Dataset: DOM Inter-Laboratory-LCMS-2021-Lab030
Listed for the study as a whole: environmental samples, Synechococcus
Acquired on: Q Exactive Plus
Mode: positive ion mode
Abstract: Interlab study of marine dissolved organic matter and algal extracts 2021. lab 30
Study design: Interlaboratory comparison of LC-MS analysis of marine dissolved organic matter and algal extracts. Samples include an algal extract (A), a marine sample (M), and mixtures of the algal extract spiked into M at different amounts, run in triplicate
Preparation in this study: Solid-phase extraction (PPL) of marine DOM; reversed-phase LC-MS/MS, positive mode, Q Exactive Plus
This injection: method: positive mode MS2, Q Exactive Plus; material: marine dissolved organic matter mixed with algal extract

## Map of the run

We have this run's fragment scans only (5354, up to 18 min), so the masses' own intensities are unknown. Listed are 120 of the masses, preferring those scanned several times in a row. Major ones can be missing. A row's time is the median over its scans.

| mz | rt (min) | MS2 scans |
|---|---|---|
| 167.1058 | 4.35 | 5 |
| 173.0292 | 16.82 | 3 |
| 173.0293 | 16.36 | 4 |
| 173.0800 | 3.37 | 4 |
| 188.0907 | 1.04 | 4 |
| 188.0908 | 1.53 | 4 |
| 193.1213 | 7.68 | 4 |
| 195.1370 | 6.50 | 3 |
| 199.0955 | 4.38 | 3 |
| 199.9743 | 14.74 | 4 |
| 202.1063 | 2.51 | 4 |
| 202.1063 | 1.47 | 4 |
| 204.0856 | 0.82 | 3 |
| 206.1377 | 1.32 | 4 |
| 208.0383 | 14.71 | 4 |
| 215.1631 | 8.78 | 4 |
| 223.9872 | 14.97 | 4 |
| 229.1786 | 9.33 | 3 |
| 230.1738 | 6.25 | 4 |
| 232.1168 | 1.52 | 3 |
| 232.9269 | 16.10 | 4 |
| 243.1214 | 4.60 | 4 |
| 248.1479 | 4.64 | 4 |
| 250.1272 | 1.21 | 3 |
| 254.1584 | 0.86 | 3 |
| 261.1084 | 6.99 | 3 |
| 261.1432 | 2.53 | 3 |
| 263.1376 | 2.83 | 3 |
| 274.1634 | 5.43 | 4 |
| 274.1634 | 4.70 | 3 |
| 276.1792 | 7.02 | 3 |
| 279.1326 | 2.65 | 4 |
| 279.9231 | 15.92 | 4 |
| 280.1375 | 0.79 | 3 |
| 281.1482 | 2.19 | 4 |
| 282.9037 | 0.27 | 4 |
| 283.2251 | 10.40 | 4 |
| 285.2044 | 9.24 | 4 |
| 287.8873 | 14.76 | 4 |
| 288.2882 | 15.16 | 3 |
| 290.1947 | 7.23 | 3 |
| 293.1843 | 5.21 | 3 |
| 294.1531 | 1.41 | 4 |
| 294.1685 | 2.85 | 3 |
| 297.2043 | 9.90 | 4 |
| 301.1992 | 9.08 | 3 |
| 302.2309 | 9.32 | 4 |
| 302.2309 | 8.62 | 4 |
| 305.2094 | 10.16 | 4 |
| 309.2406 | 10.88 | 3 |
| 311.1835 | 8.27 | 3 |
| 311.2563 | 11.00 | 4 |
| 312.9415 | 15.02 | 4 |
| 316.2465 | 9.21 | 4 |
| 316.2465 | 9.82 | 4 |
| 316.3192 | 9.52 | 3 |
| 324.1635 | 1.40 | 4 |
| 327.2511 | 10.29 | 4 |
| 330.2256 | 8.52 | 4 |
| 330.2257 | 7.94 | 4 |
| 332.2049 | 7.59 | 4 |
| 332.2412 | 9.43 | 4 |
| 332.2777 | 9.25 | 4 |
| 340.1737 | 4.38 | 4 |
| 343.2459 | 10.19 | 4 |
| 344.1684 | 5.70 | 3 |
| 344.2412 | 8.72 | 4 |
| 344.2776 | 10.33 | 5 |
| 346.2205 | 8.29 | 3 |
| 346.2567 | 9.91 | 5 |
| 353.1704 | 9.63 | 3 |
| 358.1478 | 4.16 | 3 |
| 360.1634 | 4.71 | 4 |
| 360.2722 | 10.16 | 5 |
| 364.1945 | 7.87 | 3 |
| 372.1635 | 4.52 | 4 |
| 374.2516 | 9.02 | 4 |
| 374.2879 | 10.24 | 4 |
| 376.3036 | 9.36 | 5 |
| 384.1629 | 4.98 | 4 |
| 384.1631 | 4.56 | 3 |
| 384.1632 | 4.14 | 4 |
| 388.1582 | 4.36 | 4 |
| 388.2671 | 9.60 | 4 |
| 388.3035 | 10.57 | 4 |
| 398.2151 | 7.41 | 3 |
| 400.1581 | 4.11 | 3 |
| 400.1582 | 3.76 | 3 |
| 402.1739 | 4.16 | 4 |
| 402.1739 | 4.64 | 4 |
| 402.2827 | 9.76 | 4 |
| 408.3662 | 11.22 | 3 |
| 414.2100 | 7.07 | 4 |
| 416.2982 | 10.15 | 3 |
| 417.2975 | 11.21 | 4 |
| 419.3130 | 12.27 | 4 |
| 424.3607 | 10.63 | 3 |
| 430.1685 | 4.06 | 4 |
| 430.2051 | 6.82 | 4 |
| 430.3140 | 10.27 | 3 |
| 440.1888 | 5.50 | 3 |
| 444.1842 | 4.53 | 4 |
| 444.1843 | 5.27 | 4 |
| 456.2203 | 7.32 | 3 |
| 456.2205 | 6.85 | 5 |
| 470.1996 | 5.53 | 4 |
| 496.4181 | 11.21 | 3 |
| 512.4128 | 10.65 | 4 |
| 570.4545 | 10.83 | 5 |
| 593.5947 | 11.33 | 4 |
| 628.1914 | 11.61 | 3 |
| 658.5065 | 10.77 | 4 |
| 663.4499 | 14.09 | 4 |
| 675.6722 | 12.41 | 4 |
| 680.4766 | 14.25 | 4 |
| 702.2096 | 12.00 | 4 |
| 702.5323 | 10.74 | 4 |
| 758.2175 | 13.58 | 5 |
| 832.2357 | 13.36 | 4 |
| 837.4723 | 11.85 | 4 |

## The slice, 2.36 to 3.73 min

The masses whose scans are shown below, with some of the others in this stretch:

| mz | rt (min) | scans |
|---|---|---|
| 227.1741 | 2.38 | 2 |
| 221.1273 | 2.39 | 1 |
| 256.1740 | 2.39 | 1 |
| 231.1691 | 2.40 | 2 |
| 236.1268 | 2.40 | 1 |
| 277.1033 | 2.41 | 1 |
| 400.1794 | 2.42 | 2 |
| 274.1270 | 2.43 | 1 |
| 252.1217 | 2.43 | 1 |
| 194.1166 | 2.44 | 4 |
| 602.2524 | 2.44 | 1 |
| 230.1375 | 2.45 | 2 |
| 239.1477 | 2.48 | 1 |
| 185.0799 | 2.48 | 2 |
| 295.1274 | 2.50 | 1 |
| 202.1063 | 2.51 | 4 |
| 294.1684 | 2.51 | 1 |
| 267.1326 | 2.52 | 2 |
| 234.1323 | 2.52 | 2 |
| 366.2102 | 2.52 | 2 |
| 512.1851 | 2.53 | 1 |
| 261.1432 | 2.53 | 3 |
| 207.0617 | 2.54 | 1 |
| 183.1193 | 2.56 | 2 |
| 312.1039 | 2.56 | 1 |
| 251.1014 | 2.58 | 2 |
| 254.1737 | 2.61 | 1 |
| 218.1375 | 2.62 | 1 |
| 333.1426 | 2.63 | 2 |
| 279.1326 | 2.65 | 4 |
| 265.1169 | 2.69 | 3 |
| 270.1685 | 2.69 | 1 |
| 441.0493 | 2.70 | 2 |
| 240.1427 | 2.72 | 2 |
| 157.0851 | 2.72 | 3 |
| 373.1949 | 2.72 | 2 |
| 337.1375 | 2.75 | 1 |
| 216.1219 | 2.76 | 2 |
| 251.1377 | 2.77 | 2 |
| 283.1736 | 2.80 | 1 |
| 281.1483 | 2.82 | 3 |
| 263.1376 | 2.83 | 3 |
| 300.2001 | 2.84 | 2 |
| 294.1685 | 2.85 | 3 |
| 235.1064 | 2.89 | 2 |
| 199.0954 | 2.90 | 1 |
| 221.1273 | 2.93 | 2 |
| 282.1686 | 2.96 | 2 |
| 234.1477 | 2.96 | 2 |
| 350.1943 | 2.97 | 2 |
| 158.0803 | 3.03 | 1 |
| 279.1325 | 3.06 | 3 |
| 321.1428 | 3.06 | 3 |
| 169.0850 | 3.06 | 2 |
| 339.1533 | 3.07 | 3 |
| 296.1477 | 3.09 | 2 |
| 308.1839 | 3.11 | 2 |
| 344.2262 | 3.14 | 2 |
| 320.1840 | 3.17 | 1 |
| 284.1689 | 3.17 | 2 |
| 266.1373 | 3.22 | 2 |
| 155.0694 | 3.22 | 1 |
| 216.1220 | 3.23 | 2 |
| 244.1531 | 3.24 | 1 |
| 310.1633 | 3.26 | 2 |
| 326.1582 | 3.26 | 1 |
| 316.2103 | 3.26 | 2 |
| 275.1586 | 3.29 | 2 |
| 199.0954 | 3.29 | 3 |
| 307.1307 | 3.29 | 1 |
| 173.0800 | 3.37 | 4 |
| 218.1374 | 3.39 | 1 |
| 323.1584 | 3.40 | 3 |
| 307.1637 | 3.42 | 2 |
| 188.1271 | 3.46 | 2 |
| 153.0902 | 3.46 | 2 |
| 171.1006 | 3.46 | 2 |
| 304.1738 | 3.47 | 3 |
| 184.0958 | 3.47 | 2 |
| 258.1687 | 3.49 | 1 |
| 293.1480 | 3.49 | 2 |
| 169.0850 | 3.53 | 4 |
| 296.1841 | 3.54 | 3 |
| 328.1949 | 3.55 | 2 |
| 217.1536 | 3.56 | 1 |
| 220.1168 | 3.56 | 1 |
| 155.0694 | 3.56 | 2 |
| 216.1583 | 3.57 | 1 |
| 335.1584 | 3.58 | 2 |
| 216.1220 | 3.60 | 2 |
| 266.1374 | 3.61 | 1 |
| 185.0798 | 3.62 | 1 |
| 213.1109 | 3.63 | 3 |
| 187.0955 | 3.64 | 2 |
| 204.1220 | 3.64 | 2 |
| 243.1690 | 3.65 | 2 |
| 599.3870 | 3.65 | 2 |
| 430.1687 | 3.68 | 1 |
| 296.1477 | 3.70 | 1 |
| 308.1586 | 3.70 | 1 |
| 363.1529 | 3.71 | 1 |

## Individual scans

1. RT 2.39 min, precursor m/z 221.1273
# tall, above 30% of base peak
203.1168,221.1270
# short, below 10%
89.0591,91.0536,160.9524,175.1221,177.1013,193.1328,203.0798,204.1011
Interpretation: Composition C12H17N2O2+; not identified further. Confidence 1.00.
Annotated peaks:
  m/z 221.1270 C12H17N2O2+ precursor
  m/z 204.1011 C12H14NO2+ loss of NH3
  m/z 203.1168 C12H15N2O+ loss of H2O
  m/z 193.1328 C11H17N2O+ loss of CO
  m/z 177.1013 C10H13N2O+ loss of C2H4O
  m/z 175.1221 C11H15N2+ loss of CH2O2
  m/z 91.0536 C7H7+

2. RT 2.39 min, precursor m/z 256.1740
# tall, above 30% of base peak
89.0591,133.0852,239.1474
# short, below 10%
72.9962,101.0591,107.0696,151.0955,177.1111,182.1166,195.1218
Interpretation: [M+NH4]+ of C10H22O6: pentaethylene glycol, OCCOCCOCCOCCOCCO. Confidence 0.91. Class: Organooxygen compounds.
Annotated peaks:
  m/z 239.1474 C10H23O6+ loss of NH3
  m/z 195.1218 C8H19O5+ loss of C2H7NO
  m/z 177.1111 C8H17O4+
  m/z 151.0955 C6H15O4+
  m/z 133.0852 C6H13O3+
  m/z 89.0591 C4H9O2+
Possible structures for C10H22O6 [M+NH4]+ (probability):
  pentaethylene glycol, OCCOCCOCCOCCOCCO: 0.91
  none of these: 0.09

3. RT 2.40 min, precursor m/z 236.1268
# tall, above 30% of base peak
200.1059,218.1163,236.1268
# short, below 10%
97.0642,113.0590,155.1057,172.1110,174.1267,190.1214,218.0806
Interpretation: Ion C13H18NO3+, likely [M+H]+ of C13H17NO3; structure open. Confidence 0.90.
Annotated peaks:
  m/z 236.1268 C13H18NO3+ precursor
  m/z 218.1163 C13H16NO2+ loss of H2O
  m/z 200.1059 C13H14NO+ loss of 2 H2O
  m/z 190.1214 C12H16NO+ loss of CH2O2
  m/z 174.1267 C12H16N+ loss of CH2O3
  m/z 172.1110 C12H14N+ loss of CH2O2 + H2O
  m/z 155.1057 C9H15O2+ loss of C4H3NO
  m/z 113.0590 C6H9O2+
  m/z 97.0642 C6H9O+
Possible structures for C13H17NO3 [M+H]+ (probability):
  Virosine B, O=C1C=C2CC3C(O)CC2(O1)C1CCCCN31: 0.08
  O=C1C=C2CC(O)C3CC2(O1)C1CCCCN31: 0.04
  none of these: 0.88

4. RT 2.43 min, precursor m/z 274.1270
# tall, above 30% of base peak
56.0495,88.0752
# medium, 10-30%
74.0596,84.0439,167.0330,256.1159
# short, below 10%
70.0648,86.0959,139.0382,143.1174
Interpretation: Composition C12H20NO6+; not identified further. Confidence 0.99.
Annotated peaks:
  m/z 256.1159 C12H18NO5+ loss of H2O
  m/z 139.0382 C7H7O3+
  m/z 88.0752 C4H10NO+
  m/z 86.0959 C5H12N+
  m/z 84.0439 C4H6NO+
  m/z 74.0596 C3H8NO+
  m/z 70.0648 C4H8N+
  m/z 56.0495 C3H6N+

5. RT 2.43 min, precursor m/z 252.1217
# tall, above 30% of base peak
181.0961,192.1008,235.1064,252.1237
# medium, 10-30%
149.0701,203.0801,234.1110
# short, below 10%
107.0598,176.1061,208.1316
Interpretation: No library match. Formula: undetermined. Precursor loses H2O to 234.1110, C2H4O2 to 192.1008. Fragments with one fitting formula: 107.0598 C6H7N2+.

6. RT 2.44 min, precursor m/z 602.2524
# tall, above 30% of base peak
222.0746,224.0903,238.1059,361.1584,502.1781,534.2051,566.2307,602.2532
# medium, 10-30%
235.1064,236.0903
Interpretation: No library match. Candidate ion formulas, none certain: C26H40N3O13+, score 0.19. Precursor loses 2 H2O to 566.2307.

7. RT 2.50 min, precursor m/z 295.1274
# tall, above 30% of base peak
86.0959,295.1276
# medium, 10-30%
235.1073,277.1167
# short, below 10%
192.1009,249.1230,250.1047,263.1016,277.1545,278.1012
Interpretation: Ion C14H19N2O5+, likely [M+H]+ of C14H18N2O5; structure open. Confidence 0.77.
Annotated peaks:
  m/z 295.1276 C14H19N2O5+ precursor
  m/z 278.1012 C14H16NO5+ loss of NH3
  m/z 277.1167 C14H17N2O4+ loss of H2O
  m/z 263.1016 C13H15N2O4+ loss of CH4O
  m/z 235.1073 C12H15N2O3+ loss of C2H4O2
  m/z 192.1009 C11H14NO2+
  m/z 86.0959 C5H12N+

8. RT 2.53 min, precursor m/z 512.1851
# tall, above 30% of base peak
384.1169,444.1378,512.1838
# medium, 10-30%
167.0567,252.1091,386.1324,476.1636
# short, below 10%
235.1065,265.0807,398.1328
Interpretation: Reads as calcium adduct ion (CaC18H36N2O12+). Confidence 0.55.

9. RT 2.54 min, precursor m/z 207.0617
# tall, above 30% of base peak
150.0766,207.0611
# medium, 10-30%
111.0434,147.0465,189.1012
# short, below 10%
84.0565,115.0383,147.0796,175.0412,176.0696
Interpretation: Composition C9H12NaO4+; not identified further. Another ion of the same compound would help confirm this.

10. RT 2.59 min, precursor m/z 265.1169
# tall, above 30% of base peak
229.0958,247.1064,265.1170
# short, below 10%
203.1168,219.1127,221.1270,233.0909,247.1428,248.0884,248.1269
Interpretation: Ion C13H17N2O4+, likely [M+H]+ of C13H16N2O4; structure open. Confidence 0.73.
Annotated peaks:
  m/z 265.1170 C13H17N2O4+ precursor
  m/z 247.1064 C13H15N2O3+ loss of H2O
  m/z 229.0958 C13H13N2O2+ loss of 2 H2O
  m/z 203.1168 C12H15N2O+ loss of CH2O3

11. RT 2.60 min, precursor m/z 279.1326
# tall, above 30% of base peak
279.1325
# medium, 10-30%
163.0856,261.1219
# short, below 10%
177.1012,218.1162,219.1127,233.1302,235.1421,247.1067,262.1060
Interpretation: Tentative composition C14H19N2O4+. Confidence 0.88.
Annotated peaks:
  m/z 279.1325 C14H19N2O4+ precursor
  m/z 262.1060 C14H16NO4+ loss of NH3
  m/z 261.1219 C14H17N2O3+ loss of H2O
  m/z 247.1067 C13H15N2O3+ loss of CH4O
  m/z 235.1421 C13H19N2O2+ loss of CO2
  m/z 218.1162 C13H16NO2+ loss of CH3NO2
  m/z 177.1012 C10H13N2O+
  m/z 163.0856 C9H11N2O+

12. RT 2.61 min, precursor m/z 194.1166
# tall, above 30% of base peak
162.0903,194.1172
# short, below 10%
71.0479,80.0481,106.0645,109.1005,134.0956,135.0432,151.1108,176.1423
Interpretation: Composition C11H16NO2+; not identified further. Confidence 0.99.
Annotated peaks:
  m/z 194.1172 C11H16NO2+ precursor
  m/z 162.0903 C10H12NO+ loss of CH4O
  m/z 151.1108 C10H15O+ loss of HNCO
  m/z 135.0432 C8H7O2+ loss of C3H9N
  m/z 134.0956 C9H12N+ loss of C2H4O2
  m/z 109.1005 C8H13+ loss of C3H3NO2
  m/z 106.0645 C7H8N+ loss of C4H8O2
  m/z 80.0481 C5H6N+
  m/z 71.0479 C4H7O+

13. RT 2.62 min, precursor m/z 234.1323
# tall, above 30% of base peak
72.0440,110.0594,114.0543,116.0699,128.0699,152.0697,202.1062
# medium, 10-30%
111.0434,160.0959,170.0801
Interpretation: Composition C10H20NO5+; not identified further. Confidence 1.00. Class: Organooxygen compounds.
Annotated peaks:
  m/z 202.1062 C9H16NO4+ loss of CH4O
  m/z 170.0801 C8H12NO3+
  m/z 160.0959 C7H14NO3+ loss of C3H6O2
  m/z 152.0697 C8H10NO2+
  m/z 128.0699 C6H10NO2+
  m/z 116.0699 C5H10NO2+
  m/z 114.0543 C5H8NO2+
  m/z 111.0434 C6H7O2+
  m/z 110.0594 C6H8NO+
  m/z 72.0440 C3H6NO+

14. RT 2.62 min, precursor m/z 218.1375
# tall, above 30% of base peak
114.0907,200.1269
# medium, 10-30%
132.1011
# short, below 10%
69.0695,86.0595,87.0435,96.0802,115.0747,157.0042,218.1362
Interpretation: Composition C10H20NO4+; not identified further. Confidence 1.00.
Annotated peaks:
  m/z 218.1362 C10H20NO4+ precursor
  m/z 200.1269 C10H18NO3+ loss of H2O
  m/z 132.1011 C6H14NO2+ loss of C4H6O2
  m/z 114.0907 C6H12NO+
  m/z 96.0802 C6H10N+
  m/z 87.0435 C4H7O2+

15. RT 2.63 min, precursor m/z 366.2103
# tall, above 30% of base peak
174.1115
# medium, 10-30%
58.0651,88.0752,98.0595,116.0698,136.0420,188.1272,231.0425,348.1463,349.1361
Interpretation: Ion C16H32NO8+, likely [M+H]+ of C16H31NO8; structure open. Confidence 0.94.
Annotated peaks:
  m/z 188.1272 C9H18NO3+
  m/z 174.1115 C8H16NO3+
  m/z 116.0698 C5H10NO2+
  m/z 98.0595 C5H8NO+
  m/z 88.0752 C4H10NO+
  m/z 58.0651 C3H8N+

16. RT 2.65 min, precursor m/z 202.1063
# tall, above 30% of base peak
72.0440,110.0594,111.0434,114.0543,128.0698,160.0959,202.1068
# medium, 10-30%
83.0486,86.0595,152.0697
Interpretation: Composition C9H16NO4+; not identified further. Possibly formed in the source. Confidence 1.00.
Annotated peaks:
  m/z 202.1068 C9H16NO4+ precursor
  m/z 160.0959 C7H14NO3+ loss of C2H2O
  m/z 152.0697 C8H10NO2+
  m/z 128.0698 C6H10NO2+ loss of C3H6O2
  m/z 114.0543 C5H8NO2+ loss of C4H8O2
  m/z 111.0434 C6H7O2+ loss of C3H9NO2
  m/z 110.0594 C6H8NO+ loss of C3H8O3
  m/z 86.0595 C4H8NO+
  m/z 83.0486 C5H7O+
  m/z 72.0440 C3H6NO+

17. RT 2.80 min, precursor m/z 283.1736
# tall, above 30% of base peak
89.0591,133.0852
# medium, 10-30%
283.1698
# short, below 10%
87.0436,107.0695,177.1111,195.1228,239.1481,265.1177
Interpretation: Hexaethylene glycol, C12H26O7, [M+H]+, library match (level 2). SMILES OCCOCCOCCOCCOCCOCCO. (Organic oxygen compounds > Organooxygen compounds).
Annotated peaks:
  m/z 239.1481 C10H23O6+ loss of C2H4O
  m/z 177.1111 C8H17O4+
  m/z 133.0852 C6H13O3+
  m/z 89.0591 C4H9O2+
  m/z 87.0436 C4H7O2+

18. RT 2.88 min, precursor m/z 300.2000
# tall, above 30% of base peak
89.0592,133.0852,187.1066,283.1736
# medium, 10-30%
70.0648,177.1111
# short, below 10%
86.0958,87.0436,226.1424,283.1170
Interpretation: Elutes with scan 17, and together they fit one molecule, C12H26O7, as [M+H]+ there and [M+NH4]+ here. That would make the ion C12H30NO7+.
Annotated peaks:
  m/z 283.1736 C12H27O7+ loss of NH3
  m/z 133.0852 C6H13O3+
  m/z 89.0592 C4H9O2+
  m/z 87.0436 C4H7O2+

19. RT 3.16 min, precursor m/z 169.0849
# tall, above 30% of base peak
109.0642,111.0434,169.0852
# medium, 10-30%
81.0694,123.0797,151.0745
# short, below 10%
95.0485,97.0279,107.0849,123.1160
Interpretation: Composition C9H13O3+; not identified further. Confidence 1.00.
Annotated peaks:
  m/z 169.0852 C9H13O3+ precursor
  m/z 151.0745 C9H11O2+ loss of H2O
  m/z 123.0797 C8H11O+ loss of CH2O2
  m/z 111.0434 C6H7O2+ loss of C3H6O
  m/z 109.0642 C7H9O+ loss of C2H4O2
  m/z 107.0849 C8H11+ loss of CH2O3
  m/z 97.0279 C5H5O2+ loss of C4H8O
  m/z 95.0485 C6H7O+ loss of C3H6O2
  m/z 81.0694 C6H9+ loss of C3H4O3

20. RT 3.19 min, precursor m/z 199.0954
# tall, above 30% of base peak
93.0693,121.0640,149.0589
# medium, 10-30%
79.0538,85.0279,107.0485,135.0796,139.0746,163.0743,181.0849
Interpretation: Composition C10H15O4+; not identified further. Confidence 1.00.
Annotated peaks:
  m/z 181.0849 C10H13O3+ loss of H2O
  m/z 163.0743 C10H11O2+ loss of 2 H2O
  m/z 149.0589 C9H9O2+
  m/z 139.0746 C8H11O2+ loss of C2H4O2
  m/z 135.0796 C9H11O+ loss of CH2O2 + H2O
  m/z 121.0640 C8H9O+ loss of C2H6O3
  m/z 107.0485 C7H7O+ loss of C3H8O3
  m/z 93.0693 C7H9+
  m/z 85.0279 C4H5O2+
  m/z 79.0538 C6H7+

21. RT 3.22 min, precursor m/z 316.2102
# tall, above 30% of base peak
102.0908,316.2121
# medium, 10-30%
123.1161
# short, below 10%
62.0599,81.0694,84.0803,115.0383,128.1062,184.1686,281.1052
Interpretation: Ion C16H30NO5+, likely [M+H]+ of C16H29NO5; structure open. Confidence 0.91. Class: Fatty Acyls.
Annotated peaks:
  m/z 316.2121 C16H30NO5+ precursor
  m/z 123.1161 C9H15+
  m/z 102.0908 C5H12NO+
  m/z 81.0694 C6H9+
  m/z 62.0599 C2H8NO+
Possible structures for C16H29NO5 [M+H]+ (probability):
  COC(=O)CCC(=O)OCCN1C(C)(C)CC(O)CC1(C)C: 0.11
  CC1(C)CC(OC(=O)CCCC(=O)O)CC(C)(C)N1CCO (in silico): 0.03
  COC(=O)CCC(=O)OC1CC(C)(C)N(CCO)C(C)(C)C1 (in silico): 0.03
  none of these: 0.83

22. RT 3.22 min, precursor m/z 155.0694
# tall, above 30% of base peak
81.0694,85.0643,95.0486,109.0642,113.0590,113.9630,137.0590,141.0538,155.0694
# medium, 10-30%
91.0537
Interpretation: Composition C8H11O3+; not identified further. Possibly formed in the source. Confidence 0.99.
Annotated peaks:
  m/z 155.0694 C8H11O3+ precursor
  m/z 141.0538 C7H9O3+ loss of CH2
  m/z 137.0590 C8H9O2+ loss of H2O
  m/z 113.0590 C6H9O2+ loss of C2H2O
  m/z 109.0642 C7H9O+ loss of CH2O2
  m/z 95.0486 C6H7O+ loss of C2H4O2
  m/z 91.0537 C7H7+ loss of CH2O2 + H2O
  m/z 85.0643 C5H9O+ loss of C3H2O2
  m/z 81.0694 C6H9+ loss of C2H2O3

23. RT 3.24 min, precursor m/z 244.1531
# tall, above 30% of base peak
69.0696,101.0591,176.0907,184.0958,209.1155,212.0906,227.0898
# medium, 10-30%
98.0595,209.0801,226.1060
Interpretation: Composition C12H22NO4+; not identified further. Confidence 1.00.
Annotated peaks:
  m/z 209.1155 C12H17O3+ loss of H2O + NH3
  m/z 184.0958 C9H14NO3+ loss of C3H8O
  m/z 176.0907 C7H14NO4+ loss of C5H8
  m/z 101.0591 C5H9O2+
  m/z 98.0595 C5H8NO+
  m/z 69.0696 C5H9+

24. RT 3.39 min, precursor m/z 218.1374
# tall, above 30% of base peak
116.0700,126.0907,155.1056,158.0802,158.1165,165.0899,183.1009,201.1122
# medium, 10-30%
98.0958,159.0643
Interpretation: Composition C10H20NO4+; not identified further. Confidence 1.00.
Annotated peaks:
  m/z 183.1009 C10H15O3+ loss of H2O + NH3
  m/z 165.0899 C10H13O2+ loss of 2 H2O + NH3
  m/z 159.0643 C7H11O4+ loss of C3H9N
  m/z 158.1165 C8H16NO2+ loss of C2H4O2
  m/z 158.0802 C7H12NO3+ loss of C3H8O
  m/z 155.1056 C9H15O2+ loss of CH5NO2
  m/z 126.0907 C7H12NO+ loss of C3H8O3
  m/z 116.0700 C5H10NO2+
  m/z 98.0958 C6H12N+

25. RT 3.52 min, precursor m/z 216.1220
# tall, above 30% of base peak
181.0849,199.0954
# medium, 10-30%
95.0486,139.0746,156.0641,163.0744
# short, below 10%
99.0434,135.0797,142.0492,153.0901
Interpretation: Composition C10H18NO4+; not identified further. Confidence 1.00.
Annotated peaks:
  m/z 199.0954 C10H15O4+ loss of NH3
  m/z 181.0849 C10H13O3+ loss of H2O + NH3
  m/z 163.0744 C10H11O2+ loss of 2 H2O + NH3
  m/z 156.0641 C7H10NO3+ loss of C3H8O
  m/z 153.0901 C9H13O2+ loss of CH5NO2
  m/z 139.0746 C8H11O2+ loss of C2H7NO2
  m/z 135.0797 C9H11O+
  m/z 99.0434 C5H7O2+
  m/z 95.0486 C6H7O+

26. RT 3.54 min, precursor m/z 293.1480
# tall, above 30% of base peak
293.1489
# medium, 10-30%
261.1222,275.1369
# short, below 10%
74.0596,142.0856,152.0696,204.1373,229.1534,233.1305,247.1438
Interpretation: Composition C15H21N2O4+; not identified further. Confidence 0.99.
Annotated peaks:
  m/z 293.1489 C15H21N2O4+ precursor
  m/z 275.1369 C15H19N2O3+ loss of H2O
  m/z 261.1222 C14H17N2O3+ loss of CH4O
  m/z 204.1373 C13H18NO+ loss of C2H3NO3
  m/z 152.0696 C8H10NO2+
  m/z 142.0856 C7H12NO2+
  m/z 74.0596 C3H8NO+

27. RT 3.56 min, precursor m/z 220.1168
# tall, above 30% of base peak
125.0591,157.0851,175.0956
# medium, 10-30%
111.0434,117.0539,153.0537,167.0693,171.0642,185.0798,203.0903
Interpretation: Composition C9H18NO5+; not identified further. Confidence 1.00.
Annotated peaks:
  m/z 203.0903 C9H15O5+ loss of NH3
  m/z 185.0798 C9H13O4+ loss of H2O + NH3
  m/z 175.0956 C8H15O4+ loss of CH3NO
  m/z 171.0642 C8H11O4+
  m/z 167.0693 C9H11O3+ loss of 2 H2O + NH3
  m/z 157.0851 C8H13O3+ loss of CH5NO2
  m/z 153.0537 C8H9O3+
  m/z 125.0591 C7H9O2+
  m/z 117.0539 C5H9O3+
  m/z 111.0434 C6H7O2+

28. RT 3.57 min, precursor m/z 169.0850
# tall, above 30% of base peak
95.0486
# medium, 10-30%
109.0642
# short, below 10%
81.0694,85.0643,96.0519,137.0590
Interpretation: Composition C9H13O3+; not identified further. Confidence 0.99.
Annotated peaks:
  m/z 109.0642 C7H9O+ loss of C2H4O2
  m/z 95.0486 C6H7O+ loss of C3H6O2

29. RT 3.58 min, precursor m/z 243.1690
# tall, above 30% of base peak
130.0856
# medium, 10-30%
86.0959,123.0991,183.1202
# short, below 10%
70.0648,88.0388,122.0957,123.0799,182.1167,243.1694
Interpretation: Ion C12H23N2O3+, likely [M+H]+ of C12H22N2O3; structure open. Confidence 0.97. Class: Carboxylic acids and derivatives.
Annotated peaks:
  m/z 243.1694 C12H23N2O3+ precursor
  m/z 182.1167 C10H16NO2+ loss of C2H7NO
  m/z 130.0856 C6H12NO2+
  m/z 122.0957 C8H12N+
  m/z 86.0959 C5H12N+
  m/z 70.0648 C4H8N+
Possible structures for C12H22N2O3 [M+H]+ (probability):
  CCC(C)C(N)C(=O)N1CCCC1C(=O)OC (in silico): 0.13
  none of these: 0.87

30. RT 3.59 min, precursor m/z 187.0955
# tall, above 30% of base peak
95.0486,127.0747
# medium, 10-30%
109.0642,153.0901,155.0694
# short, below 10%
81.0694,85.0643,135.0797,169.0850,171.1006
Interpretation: Composition C9H15O4+; not identified further. Confidence 1.00.
Annotated peaks:
  m/z 169.0850 C9H13O3+ loss of H2O
  m/z 155.0694 C8H11O3+ loss of CH4O
  m/z 127.0747 C7H11O2+ loss of C2H4O2
  m/z 109.0642 C7H9O+ loss of C2H6O3
  m/z 95.0486 C6H7O+ loss of C3H8O3
  m/z 85.0643 C5H9O+
  m/z 81.0694 C6H9+

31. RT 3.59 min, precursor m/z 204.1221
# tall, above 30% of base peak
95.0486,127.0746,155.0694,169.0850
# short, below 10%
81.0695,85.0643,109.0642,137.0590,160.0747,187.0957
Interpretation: Composition C9H18NO4+; not identified further. Confidence 1.00.
Annotated peaks:
  m/z 169.0850 C9H13O3+ loss of H2O + NH3
  m/z 155.0694 C8H11O3+
  m/z 137.0590 C8H9O2+
  m/z 127.0746 C7H11O2+ loss of C2H7NO2
  m/z 109.0642 C7H9O+
  m/z 95.0486 C6H7O+

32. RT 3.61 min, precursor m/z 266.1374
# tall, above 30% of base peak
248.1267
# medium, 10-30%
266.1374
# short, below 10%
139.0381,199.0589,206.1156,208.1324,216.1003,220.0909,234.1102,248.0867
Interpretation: Composition C14H20NO4+; not identified further. Confidence 1.00.
Annotated peaks:
  m/z 266.1374 C14H20NO4+ precursor
  m/z 248.1267 C14H18NO3+ loss of H2O
  m/z 139.0381 C7H7O3+

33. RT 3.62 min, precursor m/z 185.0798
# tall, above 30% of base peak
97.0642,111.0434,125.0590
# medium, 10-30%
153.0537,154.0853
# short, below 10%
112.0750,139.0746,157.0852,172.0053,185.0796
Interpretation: Composition C9H13O4+; not identified further. Confidence 1.00.
Annotated peaks:
  m/z 185.0796 C9H13O4+ precursor
  m/z 157.0852 C8H13O3+ loss of CO
  m/z 153.0537 C8H9O3+ loss of CH4O
  m/z 125.0590 C7H9O2+ loss of C2H4O2
  m/z 111.0434 C6H7O2+ loss of C3H6O2
  m/z 97.0642 C6H9O+ loss of C3H4O3

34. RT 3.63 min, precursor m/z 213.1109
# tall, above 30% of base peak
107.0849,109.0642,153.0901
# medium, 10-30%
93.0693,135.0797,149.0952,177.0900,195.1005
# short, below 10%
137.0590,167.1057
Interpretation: Composition C11H17O4+; not identified further. Confidence 1.00.
Annotated peaks:
  m/z 195.1005 C11H15O3+ loss of H2O
  m/z 177.0900 C11H13O2+ loss of 2 H2O
  m/z 167.1057 C10H15O2+ loss of CH2O2
  m/z 153.0901 C9H13O2+ loss of C2H4O2
  m/z 149.0952 C10H13O+ loss of CH2O2 + H2O
  m/z 137.0590 C8H9O2+ loss of C3H8O2
  m/z 135.0797 C9H11O+ loss of C2H6O3
  m/z 109.0642 C7H9O+
  m/z 107.0849 C8H11+
  m/z 93.0693 C7H9+

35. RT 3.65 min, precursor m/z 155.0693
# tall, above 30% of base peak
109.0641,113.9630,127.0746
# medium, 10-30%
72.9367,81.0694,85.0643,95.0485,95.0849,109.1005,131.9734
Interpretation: Composition C8H11O3+; not identified further. Confidence 0.99.
Annotated peaks:
  m/z 127.0746 C7H11O2+ loss of CO
  m/z 109.0641 C7H9O+ loss of CH2O2
  m/z 95.0485 C6H7O+ loss of C2H4O2
  m/z 85.0643 C5H9O+ loss of C3H2O2
  m/z 81.0694 C6H9+ loss of C2H2O3

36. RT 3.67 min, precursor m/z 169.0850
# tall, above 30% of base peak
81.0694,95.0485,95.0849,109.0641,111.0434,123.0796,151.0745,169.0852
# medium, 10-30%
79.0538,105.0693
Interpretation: Composition C9H13O3+; not identified further. Confidence 1.00.
Annotated peaks:
  m/z 169.0852 C9H13O3+ precursor
  m/z 151.0745 C9H11O2+ loss of H2O
  m/z 123.0796 C8H11O+ loss of CH2O2
  m/z 111.0434 C6H7O2+ loss of C3H6O
  m/z 109.0641 C7H9O+ loss of C2H4O2
  m/z 105.0693 C8H9+ loss of CH2O2 + H2O
  m/z 95.0849 C7H11+ loss of C2H2O3
  m/z 95.0485 C6H7O+ loss of C3H6O2
  m/z 81.0694 C6H9+ loss of C3H4O3
  m/z 79.0538 C6H7+ loss of C3H6O3

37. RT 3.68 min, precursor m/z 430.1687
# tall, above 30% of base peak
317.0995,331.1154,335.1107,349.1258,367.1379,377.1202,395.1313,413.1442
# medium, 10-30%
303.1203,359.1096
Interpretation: Composition C19H28NO10+; not identified further. Confidence 1.00.
Annotated peaks:
  m/z 395.1313 C19H23O9+ loss of H2O + NH3
  m/z 377.1202 C19H21O8+ loss of 2 H2O + NH3
  m/z 359.1096 C19H19O7+
  m/z 349.1258 C18H21O7+
  m/z 335.1107 C17H19O7+
  m/z 331.1154 C18H19O6+
  m/z 317.0995 C17H17O6+
  m/z 303.1203 C17H19O5+

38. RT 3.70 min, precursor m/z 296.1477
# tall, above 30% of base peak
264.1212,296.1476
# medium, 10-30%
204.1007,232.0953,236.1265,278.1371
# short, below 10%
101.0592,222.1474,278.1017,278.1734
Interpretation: Ion C15H22NO5+, likely [M+H]+ of C15H21NO5; structure open. Confidence 0.90.
Annotated peaks:
  m/z 296.1476 C15H22NO5+ precursor
  m/z 278.1371 C15H20NO4+ loss of H2O
  m/z 264.1212 C14H18NO4+ loss of CH4O
  m/z 236.1265 C13H18NO3+ loss of C2H4O2
  m/z 232.0953 C13H14NO3+
  m/z 222.1474 C13H20NO2+ loss of C2H2O3
  m/z 204.1007 C12H14NO2+ loss of C3H8O3
  m/z 101.0592 C5H9O2+

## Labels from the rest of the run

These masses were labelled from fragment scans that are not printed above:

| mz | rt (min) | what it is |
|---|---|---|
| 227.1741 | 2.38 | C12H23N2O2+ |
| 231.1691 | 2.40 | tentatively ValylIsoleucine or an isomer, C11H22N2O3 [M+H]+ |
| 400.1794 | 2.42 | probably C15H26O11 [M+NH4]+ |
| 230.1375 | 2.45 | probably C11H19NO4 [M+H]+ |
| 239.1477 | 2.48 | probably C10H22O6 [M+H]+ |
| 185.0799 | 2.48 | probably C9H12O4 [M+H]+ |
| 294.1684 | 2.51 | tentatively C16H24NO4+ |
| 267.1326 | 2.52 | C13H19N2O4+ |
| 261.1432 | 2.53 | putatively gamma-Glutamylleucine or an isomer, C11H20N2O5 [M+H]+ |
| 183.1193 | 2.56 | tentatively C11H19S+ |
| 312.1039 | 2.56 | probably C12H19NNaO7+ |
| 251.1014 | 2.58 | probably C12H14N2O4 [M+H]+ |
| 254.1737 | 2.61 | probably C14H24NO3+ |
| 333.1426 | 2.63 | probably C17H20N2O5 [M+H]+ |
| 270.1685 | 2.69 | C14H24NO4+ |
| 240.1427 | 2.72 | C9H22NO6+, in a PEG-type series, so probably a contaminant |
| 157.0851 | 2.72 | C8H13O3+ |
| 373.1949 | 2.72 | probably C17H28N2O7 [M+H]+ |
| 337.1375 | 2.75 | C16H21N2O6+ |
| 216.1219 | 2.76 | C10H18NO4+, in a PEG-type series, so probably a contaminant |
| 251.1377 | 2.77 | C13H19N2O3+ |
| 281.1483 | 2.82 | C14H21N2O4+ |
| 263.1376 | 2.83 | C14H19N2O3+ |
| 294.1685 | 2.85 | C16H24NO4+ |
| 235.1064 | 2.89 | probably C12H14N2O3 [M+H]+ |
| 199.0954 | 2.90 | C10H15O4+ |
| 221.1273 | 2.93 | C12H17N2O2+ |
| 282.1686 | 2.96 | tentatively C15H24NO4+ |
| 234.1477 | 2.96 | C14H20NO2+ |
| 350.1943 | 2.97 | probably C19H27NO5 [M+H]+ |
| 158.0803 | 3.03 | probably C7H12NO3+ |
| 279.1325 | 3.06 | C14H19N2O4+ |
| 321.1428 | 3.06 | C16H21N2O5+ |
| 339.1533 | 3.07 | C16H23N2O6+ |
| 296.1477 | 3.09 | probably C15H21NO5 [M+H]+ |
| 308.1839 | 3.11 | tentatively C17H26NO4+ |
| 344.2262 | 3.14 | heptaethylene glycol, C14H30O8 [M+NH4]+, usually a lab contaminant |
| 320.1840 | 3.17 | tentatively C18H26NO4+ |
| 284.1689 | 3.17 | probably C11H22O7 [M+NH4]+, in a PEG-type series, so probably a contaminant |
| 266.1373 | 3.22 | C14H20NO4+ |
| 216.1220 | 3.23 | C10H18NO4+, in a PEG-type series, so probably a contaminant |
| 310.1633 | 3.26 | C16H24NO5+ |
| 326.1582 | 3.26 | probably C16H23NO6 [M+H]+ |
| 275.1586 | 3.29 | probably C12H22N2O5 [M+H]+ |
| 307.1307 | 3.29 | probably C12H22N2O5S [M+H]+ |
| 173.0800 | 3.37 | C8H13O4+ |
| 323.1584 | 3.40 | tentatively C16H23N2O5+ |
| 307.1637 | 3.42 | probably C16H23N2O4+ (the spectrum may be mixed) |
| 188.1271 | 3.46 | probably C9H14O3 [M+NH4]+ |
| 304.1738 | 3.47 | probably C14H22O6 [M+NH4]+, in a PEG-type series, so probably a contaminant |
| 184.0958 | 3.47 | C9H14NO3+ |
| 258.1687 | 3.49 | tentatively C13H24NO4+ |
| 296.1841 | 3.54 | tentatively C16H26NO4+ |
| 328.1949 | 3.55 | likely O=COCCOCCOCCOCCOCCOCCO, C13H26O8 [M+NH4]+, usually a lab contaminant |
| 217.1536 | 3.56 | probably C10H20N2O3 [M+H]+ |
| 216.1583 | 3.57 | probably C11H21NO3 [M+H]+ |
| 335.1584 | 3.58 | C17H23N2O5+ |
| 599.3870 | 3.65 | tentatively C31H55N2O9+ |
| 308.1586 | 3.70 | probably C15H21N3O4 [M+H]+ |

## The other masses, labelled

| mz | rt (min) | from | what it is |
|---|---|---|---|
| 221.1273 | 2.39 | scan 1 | C12H17N2O2+ |
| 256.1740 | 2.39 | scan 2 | pentaethylene glycol, C10H22O6 [M+NH4]+, usually a lab contaminant |
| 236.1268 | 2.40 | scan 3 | probably C13H17NO3 [M+H]+ |
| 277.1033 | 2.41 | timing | probably [M+K]+ of the molecule that gives 256.1740 (pentaethylene glycol), usually a lab contaminant |
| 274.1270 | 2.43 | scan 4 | C12H20NO6+ |
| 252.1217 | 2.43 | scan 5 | unlabelled |
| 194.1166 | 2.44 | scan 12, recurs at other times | C11H16NO2+ (perhaps background, or a peak's tail) |
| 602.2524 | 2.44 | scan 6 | unlabelled |
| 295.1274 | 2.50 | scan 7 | probably C14H18N2O5 [M+H]+ |
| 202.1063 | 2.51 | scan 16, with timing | probably [M+NH4]+ of the molecule that gives 185.0799 (C9H12O4) |
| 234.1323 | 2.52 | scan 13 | C10H20NO5+ |
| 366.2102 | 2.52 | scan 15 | probably C16H31NO8 [M+H]+ |
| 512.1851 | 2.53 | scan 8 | probably a calcium adduct ion |
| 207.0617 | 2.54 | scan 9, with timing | probably [M+Na]+ of the molecule that gives 185.0799 (C9H12O4) |
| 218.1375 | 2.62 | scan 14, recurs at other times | C10H20NO4+ (perhaps background, or a peak's tail) |
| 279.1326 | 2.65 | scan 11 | tentatively C14H19N2O4+ |
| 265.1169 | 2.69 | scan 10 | probably C13H16N2O4 [M+H]+ |
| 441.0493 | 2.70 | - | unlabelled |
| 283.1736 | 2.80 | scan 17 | putatively Hexaethylene glycol, C12H26O7 [M+H]+, usually a lab contaminant |
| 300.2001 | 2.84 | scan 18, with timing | probably [M+NH4]+ of the molecule that gives 283.1736 (putatively Hexaethylene glycol), usually a lab contaminant |
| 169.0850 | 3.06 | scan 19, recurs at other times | C9H13O3+ (perhaps background, or a peak's tail) |
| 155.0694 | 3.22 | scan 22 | C8H11O3+ |
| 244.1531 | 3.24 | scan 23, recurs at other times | C12H22NO4+ (perhaps background, or a peak's tail) |
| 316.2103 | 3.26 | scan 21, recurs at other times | probably C16H29NO5 [M+H]+ (perhaps background, or a peak's tail) |
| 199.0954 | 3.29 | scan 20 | C10H15O4+ |
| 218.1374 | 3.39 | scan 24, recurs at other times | C10H20NO4+ (perhaps background, or a peak's tail) |
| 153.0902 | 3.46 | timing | probably [M+H-H2O]+ of the molecule that gives 188.1271 (C9H14O3) |
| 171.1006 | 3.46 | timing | probably [M+H]+ of the molecule that gives 188.1271 (C9H14O3) |
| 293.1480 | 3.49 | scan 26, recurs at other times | C15H21N2O4+ (perhaps background, or a peak's tail) |
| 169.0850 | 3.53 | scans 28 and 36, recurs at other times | C9H13O3+ (perhaps background, or a peak's tail) |
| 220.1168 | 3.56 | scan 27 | C9H18NO5+ |
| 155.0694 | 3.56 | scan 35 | C8H11O3+ |
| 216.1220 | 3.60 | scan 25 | C10H18NO4+, in a PEG-type series, so probably a contaminant |
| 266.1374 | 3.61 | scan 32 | C14H20NO4+ |
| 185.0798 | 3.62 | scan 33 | C9H13O4+ |
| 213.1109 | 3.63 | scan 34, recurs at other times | C11H17O4+ (perhaps background, or a peak's tail) |
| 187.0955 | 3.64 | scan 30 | C9H15O4+ |
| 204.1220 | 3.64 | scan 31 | C9H18NO4+ |
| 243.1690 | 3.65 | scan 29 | probably C12H22N2O3 [M+H]+ |
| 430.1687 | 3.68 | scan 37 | C19H28NO10+ |
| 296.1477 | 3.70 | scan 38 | probably C15H21NO5 [M+H]+ |
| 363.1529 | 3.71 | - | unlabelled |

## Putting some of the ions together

- At 2.39 min, 2 masses probably come from one molecule, pentaethylene glycol (C10H22O6), usually a lab contaminant: 256.1740 [M+NH4]+ and 277.1033 [M+K]+.
- At 2.48 min, 3 masses probably come from one molecule, C9H12O4: 185.0799 [M+H]+, 207.0617 [M+Na]+ and 202.1063 [M+NH4]+.
- At 2.80 min, 2 masses probably come from one molecule, putatively Hexaethylene glycol (C12H26O7), usually a lab contaminant: 283.1736 [M+H]+ and 300.2001 [M+NH4]+.
- At 3.46 min, 3 masses probably come from one molecule, C9H14O3: 188.1271 [M+NH4]+, 171.1006 [M+H]+ and 153.0902 [M+H-H2O]+.